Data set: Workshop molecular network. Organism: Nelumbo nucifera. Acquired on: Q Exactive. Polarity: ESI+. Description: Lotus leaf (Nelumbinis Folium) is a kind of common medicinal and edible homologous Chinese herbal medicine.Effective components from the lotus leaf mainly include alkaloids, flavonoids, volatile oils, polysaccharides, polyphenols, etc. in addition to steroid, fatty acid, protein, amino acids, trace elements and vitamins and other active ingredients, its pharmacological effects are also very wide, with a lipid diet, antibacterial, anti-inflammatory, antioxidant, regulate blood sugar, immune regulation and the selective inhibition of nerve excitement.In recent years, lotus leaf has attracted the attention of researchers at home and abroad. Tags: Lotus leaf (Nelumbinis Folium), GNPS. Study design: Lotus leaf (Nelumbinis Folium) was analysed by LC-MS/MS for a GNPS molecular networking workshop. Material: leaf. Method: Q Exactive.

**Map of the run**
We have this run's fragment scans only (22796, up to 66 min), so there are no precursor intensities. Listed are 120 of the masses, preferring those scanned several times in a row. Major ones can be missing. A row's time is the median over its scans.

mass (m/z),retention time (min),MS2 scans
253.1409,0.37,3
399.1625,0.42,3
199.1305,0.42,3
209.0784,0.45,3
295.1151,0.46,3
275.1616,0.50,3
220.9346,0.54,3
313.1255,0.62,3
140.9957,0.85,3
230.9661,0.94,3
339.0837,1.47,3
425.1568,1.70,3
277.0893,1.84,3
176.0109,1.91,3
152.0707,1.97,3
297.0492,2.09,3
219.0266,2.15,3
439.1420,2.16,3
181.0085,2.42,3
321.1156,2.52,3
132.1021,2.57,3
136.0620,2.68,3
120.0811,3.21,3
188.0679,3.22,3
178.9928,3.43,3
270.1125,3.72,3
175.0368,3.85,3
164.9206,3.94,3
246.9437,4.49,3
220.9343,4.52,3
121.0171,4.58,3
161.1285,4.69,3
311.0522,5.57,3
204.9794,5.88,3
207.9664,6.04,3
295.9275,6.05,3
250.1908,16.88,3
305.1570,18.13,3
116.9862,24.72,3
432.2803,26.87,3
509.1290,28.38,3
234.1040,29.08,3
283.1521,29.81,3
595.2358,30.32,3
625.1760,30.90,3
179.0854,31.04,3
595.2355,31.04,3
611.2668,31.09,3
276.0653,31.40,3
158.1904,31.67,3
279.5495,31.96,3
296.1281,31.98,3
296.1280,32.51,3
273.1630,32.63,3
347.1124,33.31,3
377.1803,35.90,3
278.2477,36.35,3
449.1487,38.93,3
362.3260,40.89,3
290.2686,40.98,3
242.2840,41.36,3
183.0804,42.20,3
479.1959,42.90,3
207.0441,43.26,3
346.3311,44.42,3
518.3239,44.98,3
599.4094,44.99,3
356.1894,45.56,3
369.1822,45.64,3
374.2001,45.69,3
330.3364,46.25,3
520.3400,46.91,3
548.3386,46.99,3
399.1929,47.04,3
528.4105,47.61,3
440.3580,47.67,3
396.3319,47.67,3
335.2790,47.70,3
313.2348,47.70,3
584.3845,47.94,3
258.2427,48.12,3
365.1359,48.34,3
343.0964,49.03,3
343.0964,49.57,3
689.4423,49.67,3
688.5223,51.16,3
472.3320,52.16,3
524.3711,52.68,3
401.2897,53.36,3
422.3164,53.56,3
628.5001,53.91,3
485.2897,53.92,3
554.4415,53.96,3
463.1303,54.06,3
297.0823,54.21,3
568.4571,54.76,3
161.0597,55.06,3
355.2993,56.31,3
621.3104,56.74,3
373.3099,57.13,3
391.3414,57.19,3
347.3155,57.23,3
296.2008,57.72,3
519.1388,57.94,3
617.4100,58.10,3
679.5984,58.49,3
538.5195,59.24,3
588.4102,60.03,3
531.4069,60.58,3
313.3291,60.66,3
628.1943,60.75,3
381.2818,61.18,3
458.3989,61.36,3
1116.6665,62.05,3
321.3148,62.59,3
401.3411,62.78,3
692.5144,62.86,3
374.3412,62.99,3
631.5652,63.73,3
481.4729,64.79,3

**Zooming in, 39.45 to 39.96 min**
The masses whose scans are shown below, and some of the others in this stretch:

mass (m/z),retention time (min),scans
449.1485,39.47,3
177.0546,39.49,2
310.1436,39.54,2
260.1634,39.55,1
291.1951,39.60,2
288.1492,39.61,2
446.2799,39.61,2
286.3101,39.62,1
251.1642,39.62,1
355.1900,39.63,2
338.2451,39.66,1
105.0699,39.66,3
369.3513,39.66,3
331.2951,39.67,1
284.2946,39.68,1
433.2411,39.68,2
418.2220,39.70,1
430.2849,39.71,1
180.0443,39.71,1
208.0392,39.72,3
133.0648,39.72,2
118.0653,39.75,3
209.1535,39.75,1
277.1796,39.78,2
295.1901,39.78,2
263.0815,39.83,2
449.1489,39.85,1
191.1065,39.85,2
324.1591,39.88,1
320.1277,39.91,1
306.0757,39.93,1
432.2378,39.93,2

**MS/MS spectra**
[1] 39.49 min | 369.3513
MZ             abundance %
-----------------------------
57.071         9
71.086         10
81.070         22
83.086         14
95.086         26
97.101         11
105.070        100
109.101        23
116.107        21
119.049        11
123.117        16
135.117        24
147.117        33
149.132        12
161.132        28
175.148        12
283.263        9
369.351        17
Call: The ion is C27H45+. Likely class: Steroids and steroid derivatives.
Annotated peaks: 369.351 = precursor | 175.148 = C13H19+ | 161.132 = C12H17+ | 149.132 = C11H17+ | 147.117 = C11H15+ | 135.117 = C10H15+ | 123.117 = C9H15+ | 109.101 = C8H13+ | 105.070 = C8H9+ | 97.101 = C7H13+ | 95.086 = C7H11+ | 83.086 = C6H11+ | 81.070 = C6H9+ | 71.086 = C5H11+ | 57.071 = C4H9+

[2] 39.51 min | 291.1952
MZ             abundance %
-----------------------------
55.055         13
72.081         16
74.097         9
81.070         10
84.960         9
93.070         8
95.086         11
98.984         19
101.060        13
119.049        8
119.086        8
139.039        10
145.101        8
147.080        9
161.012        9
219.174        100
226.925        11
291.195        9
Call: The ion is C18H27O3+.
Annotated peaks: 291.195 = precursor | 219.174 = C15H23O+ loss of C3H4O2 | 147.080 = C10H11O+ | 145.101 = C11H13+ | 139.039 = C7H7O3+ | 119.086 = C9H11+ | 119.049 = C8H7O+ | 101.060 = C5H9O2+ | 95.086 = C7H11+ | 93.070 = C7H9+ | 81.070 = C6H9+ | 55.055 = C4H7+

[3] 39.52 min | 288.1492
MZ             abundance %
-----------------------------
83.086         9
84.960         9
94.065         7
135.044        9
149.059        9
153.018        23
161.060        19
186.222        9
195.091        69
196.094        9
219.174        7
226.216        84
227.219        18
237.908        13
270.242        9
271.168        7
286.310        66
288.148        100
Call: The ion is C19H18N3+. This scan alone may not settle the call. Some main peaks are unassigned, so the spectrum may be mixed.

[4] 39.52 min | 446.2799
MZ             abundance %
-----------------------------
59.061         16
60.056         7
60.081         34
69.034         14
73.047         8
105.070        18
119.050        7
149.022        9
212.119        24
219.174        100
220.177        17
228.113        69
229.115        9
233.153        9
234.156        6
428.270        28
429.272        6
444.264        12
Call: Precursor loses H2O to 428.270. By mass alone: 105.070 C8H9+, 69.034 C4H5O+, 59.061 C2H7N2+.

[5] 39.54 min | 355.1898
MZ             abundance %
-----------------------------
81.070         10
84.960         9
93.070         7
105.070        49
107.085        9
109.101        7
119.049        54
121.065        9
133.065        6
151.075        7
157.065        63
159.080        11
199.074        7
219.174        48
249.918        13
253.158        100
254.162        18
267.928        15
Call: C22H27O4+; most likely C22H26O4 as [M+H]+. No structure assigned.
Candidates for C22H26O4 [M+H]+, with the chance of each: CC(=O)Oc1ccc2c(c1)C=CC1C2CCC2(C)C(OC(C)=O)CCC12 (in silico) (0.11) | not listed (0.89)
Annotated peaks: 253.158 = C18H21O+ | 219.174 = C15H23O+ | 159.080 = C11H11O+ | 157.065 = C11H9O+ | 151.075 = C9H11O2+ | 133.065 = C9H9O+ | 121.065 = C8H9O+ | 119.049 = C8H7O+ | 109.101 = C8H13+ | 107.085 = C8H11+ | 105.070 = C8H9+ | 93.070 = C7H9+ | 81.070 = C6H9+

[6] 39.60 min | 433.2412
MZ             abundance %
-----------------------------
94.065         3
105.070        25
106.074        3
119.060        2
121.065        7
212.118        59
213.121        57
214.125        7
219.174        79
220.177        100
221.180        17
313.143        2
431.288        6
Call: By mass alone: 121.065 C8H9O+, 105.070 C8H9+.

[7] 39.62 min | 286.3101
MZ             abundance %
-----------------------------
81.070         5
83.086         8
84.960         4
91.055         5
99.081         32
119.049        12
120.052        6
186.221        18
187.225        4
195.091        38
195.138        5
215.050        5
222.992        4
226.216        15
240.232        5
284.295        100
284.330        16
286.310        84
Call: By mass alone: 83.086 C6H11+, 81.070 C6H9+.

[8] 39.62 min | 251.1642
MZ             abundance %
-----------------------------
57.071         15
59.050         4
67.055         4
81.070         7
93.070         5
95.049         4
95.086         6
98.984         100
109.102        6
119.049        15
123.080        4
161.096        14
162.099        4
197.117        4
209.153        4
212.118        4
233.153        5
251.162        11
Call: C15H23O3+; most likely C15H22O3 as [M+H]+. No structure assigned. Some main peaks are unassigned, so the spectrum may be mixed.

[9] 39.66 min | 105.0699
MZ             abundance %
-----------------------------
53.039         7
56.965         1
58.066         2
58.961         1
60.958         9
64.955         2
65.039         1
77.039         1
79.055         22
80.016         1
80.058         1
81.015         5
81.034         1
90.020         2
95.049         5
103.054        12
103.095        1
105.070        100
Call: The ion is C8H9+.

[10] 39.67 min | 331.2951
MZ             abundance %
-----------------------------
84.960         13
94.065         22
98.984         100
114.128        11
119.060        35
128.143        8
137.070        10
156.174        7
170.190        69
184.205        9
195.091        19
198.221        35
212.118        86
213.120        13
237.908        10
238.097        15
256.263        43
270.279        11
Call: Precursor loses C2H5NO2 to 256.263. By mass alone: 128.143 C8H18N+, 119.060 C7H7N2+, 114.128 C7H16N+, 94.065 C6H8N+.

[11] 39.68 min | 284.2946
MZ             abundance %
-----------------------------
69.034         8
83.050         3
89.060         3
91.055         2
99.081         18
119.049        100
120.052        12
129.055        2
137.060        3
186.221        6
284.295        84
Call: The ion is C18H38NO+.

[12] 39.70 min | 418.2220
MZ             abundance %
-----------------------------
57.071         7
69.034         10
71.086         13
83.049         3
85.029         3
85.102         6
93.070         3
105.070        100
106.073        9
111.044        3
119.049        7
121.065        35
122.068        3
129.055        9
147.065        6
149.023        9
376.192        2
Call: Best ion formula, uncertain: C23H32NO6+.
Annotated peaks: 149.023 = C8H5O3+ | 147.065 = C6H11O4+ | 129.055 = C6H9O3+ | 121.065 = C8H9O+ | 119.049 = C8H7O+ | 105.070 = C8H9+ | 85.102 = C6H13+ | 71.086 = C5H11+ | 69.034 = C4H5O+ | 57.071 = C4H9+

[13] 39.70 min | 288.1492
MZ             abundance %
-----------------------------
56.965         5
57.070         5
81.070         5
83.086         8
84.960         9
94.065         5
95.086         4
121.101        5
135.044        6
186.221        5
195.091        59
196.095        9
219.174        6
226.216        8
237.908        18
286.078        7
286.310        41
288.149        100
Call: Tentatively C.I. Basic Red 9, N=C1C=CC(=C(c2ccc(N)cc2)c2ccc(N)cc2)C=C1 or a related isomer (C19H17N3, [M+H]+).

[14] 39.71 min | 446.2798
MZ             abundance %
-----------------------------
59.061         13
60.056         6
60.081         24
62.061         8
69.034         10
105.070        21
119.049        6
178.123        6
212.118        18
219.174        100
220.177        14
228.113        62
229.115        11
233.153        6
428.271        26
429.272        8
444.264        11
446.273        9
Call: Precursor loses H2O to 428.271. By mass alone: 119.049 C8H7O+, 105.070 C8H9+, 69.034 C4H5O+, 62.061 C2H8NO+, 59.061 C2H7N2+. Tentative formulas, best first: C20H40N5O4S+, score 0.24.

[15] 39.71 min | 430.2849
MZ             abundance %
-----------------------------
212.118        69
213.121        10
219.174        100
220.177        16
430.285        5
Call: Best ion formula, uncertain: C28H36N3O+.
Candidates for C28H35N3O [M+H]+, with the chance of each: CC(C)(C)c1cc(CNC(=Nc2ccccc2)Nc2ccccc2)cc(C(C)(C)C)c1O (in silico) (0.13) | not listed (0.87)
Annotated peaks: 430.285 = precursor | 219.174 = C15H23O+ | 212.118 = C13H14N3+

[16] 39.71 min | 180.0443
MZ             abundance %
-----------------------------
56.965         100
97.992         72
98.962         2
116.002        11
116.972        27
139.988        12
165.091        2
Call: Probably not a sample metabolite as such: calcium adduct ion, CaC6H10N3O+.

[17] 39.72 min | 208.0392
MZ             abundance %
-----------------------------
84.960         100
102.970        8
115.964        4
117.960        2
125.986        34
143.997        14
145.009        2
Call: Reads as inorganic or metal-containing ion.

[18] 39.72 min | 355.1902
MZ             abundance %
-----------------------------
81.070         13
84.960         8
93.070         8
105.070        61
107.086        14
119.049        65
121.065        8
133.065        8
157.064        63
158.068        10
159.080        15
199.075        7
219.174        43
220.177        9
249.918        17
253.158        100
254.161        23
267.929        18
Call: C22H27O4+; most likely C22H26O4 as [M+H]+. No structure assigned. Likely class: Steroids and steroid derivatives.
Candidates for C22H26O4 [M+H]+, with the chance of each: CC(=O)Oc1ccc2c(c1)C=CC1C2CCC2(C)C(OC(C)=O)CCC12 (in silico) (0.11) | not listed (0.89)
Annotated peaks: 253.158 = C18H21O+ | 219.174 = C15H23O+ | 199.075 = C13H11O2+ | 159.080 = C11H11O+ | 157.064 = C11H9O+ | 133.065 = C9H9O+ | 121.065 = C8H9O+ | 119.049 = C8H7O+ | 107.086 = C8H11+ | 105.070 = C8H9+ | 93.070 = C7H9+ | 81.070 = C6H9+

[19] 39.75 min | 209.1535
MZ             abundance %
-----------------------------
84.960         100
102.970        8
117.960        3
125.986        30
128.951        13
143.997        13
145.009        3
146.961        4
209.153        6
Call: Best ion formula, uncertain: C13H21O2+. This spectrum alone may not be enough to confirm it. Some main peaks are unassigned, so the spectrum may be mixed.

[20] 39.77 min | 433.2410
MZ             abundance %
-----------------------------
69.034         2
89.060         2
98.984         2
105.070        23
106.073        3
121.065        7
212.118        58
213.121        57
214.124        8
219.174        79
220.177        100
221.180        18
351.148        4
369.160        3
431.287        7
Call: By mass alone: 121.065 C8H9O+, 105.070 C8H9+.

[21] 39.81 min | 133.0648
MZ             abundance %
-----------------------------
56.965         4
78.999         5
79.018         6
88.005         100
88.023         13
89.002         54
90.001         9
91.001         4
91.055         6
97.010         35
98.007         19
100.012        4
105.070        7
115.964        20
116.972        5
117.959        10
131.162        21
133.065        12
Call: Best ion formula, uncertain: C9H9O+. This spectrum alone may not be enough to confirm it. Some main peaks are unassigned, so the spectrum may be mixed.

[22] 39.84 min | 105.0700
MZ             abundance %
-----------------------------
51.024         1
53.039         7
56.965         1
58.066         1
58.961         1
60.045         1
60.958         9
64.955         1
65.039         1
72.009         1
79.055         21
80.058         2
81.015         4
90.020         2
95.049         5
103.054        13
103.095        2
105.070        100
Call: The ion is C8H9+.

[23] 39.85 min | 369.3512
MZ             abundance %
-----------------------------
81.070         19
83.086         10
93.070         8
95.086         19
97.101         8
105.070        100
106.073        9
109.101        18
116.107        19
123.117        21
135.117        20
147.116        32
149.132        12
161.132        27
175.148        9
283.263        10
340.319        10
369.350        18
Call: The ion is C27H45+. Likely class: Steroids and steroid derivatives.
Candidates, with the chance of each: Cholesterol, CC(C)CCCC(C)C1CCC2C3CC=C4CC(O)CCC4(C)C3CCC12C as [M+H-H2O]+ (0.05) | CC(C)CCCC(C)C1CCC2C3CCC4CC(O)CC(O)C4(C)C3CCC12C as [M+H-2H2O]+ (0.04) | 5-beta-cholestan-3-beta,6-beta-diol, CC(C)CCCC(C)C1CCC2C3CC(O)C4CC(O)CCC4(C)C3CCC12C as [M+H-2H2O]+ (0.04) | not listed (0.87)
Annotated peaks: 369.350 = precursor | 175.148 = C13H19+ | 161.132 = C12H17+ | 149.132 = C11H17+ | 147.116 = C11H15+ | 135.117 = C10H15+ | 123.117 = C9H15+ | 109.101 = C8H13+ | 105.070 = C8H9+ | 97.101 = C7H13+ | 95.086 = C7H11+ | 93.070 = C7H9+ | 83.086 = C6H11+ | 81.070 = C6H9+

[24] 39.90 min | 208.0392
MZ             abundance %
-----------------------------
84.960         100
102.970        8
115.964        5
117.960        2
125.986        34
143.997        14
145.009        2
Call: Reads as inorganic or metal-containing ion.

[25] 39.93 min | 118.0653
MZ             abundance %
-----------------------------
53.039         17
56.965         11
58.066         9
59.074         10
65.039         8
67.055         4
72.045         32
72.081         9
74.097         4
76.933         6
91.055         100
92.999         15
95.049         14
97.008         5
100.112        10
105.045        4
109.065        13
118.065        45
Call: The ion is C8H8N+.
Annotated peaks: 118.065 = precursor | 91.055 = C7H7+ loss of HCN | 65.039 = C5H5+ loss of C3H3N | 53.039 = C4H5+ loss of C4H3N

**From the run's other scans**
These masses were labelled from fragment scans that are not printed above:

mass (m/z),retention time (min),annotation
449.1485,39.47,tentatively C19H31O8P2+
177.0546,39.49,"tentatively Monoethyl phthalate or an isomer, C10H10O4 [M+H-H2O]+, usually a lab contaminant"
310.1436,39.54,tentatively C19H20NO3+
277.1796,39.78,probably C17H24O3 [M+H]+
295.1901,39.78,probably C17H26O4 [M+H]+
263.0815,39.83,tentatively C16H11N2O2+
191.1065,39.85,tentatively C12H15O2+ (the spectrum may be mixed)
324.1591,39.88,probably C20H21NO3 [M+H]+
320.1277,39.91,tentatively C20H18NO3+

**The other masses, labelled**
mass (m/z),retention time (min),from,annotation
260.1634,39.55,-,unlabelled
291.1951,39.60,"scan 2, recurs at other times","C18H27O3+ (perhaps background, or a peak's tail)"
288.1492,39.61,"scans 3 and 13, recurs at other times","tentatively C.I. Basic Red 9 or an isomer, C19H17N3 [M+H]+, usually a lab contaminant (perhaps background, or a peak's tail)"
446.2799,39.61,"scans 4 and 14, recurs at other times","unlabelled (perhaps background, or a peak's tail)"
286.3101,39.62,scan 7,unlabelled
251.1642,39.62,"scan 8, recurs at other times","probably C15H22O3 [M+H]+ (the spectrum may be mixed) (perhaps background, or a peak's tail)"
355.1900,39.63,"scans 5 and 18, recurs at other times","probably C22H26O4 [M+H]+ (perhaps background, or a peak's tail)"
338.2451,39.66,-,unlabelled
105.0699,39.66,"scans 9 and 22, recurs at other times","probably C8H9+ (perhaps background, or a peak's tail)"
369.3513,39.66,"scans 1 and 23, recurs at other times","C27H45+ (perhaps background, or a peak's tail)"
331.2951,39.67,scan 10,unlabelled
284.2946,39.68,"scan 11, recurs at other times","probably C18H38NO+ (perhaps background, or a peak's tail)"
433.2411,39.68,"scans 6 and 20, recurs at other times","unlabelled (perhaps background, or a peak's tail)"
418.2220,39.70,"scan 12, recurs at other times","tentatively C23H32NO6+ (perhaps background, or a peak's tail)"
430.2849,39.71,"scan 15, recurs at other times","tentatively C28H36N3O+ (perhaps background, or a peak's tail)"
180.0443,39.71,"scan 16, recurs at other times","probably a calcium adduct ion (perhaps background, or a peak's tail)"
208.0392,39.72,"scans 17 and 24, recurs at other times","probably an inorganic or metal-containing ion (perhaps background, or a peak's tail)"
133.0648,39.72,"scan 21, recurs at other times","tentatively C9H9O+ (the spectrum may be mixed) (perhaps background, or a peak's tail)"
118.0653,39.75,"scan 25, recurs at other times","C8H8N+ (perhaps background, or a peak's tail)"
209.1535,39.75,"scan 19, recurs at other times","tentatively C13H21O2+ (the spectrum may be mixed) (perhaps background, or a peak's tail)"
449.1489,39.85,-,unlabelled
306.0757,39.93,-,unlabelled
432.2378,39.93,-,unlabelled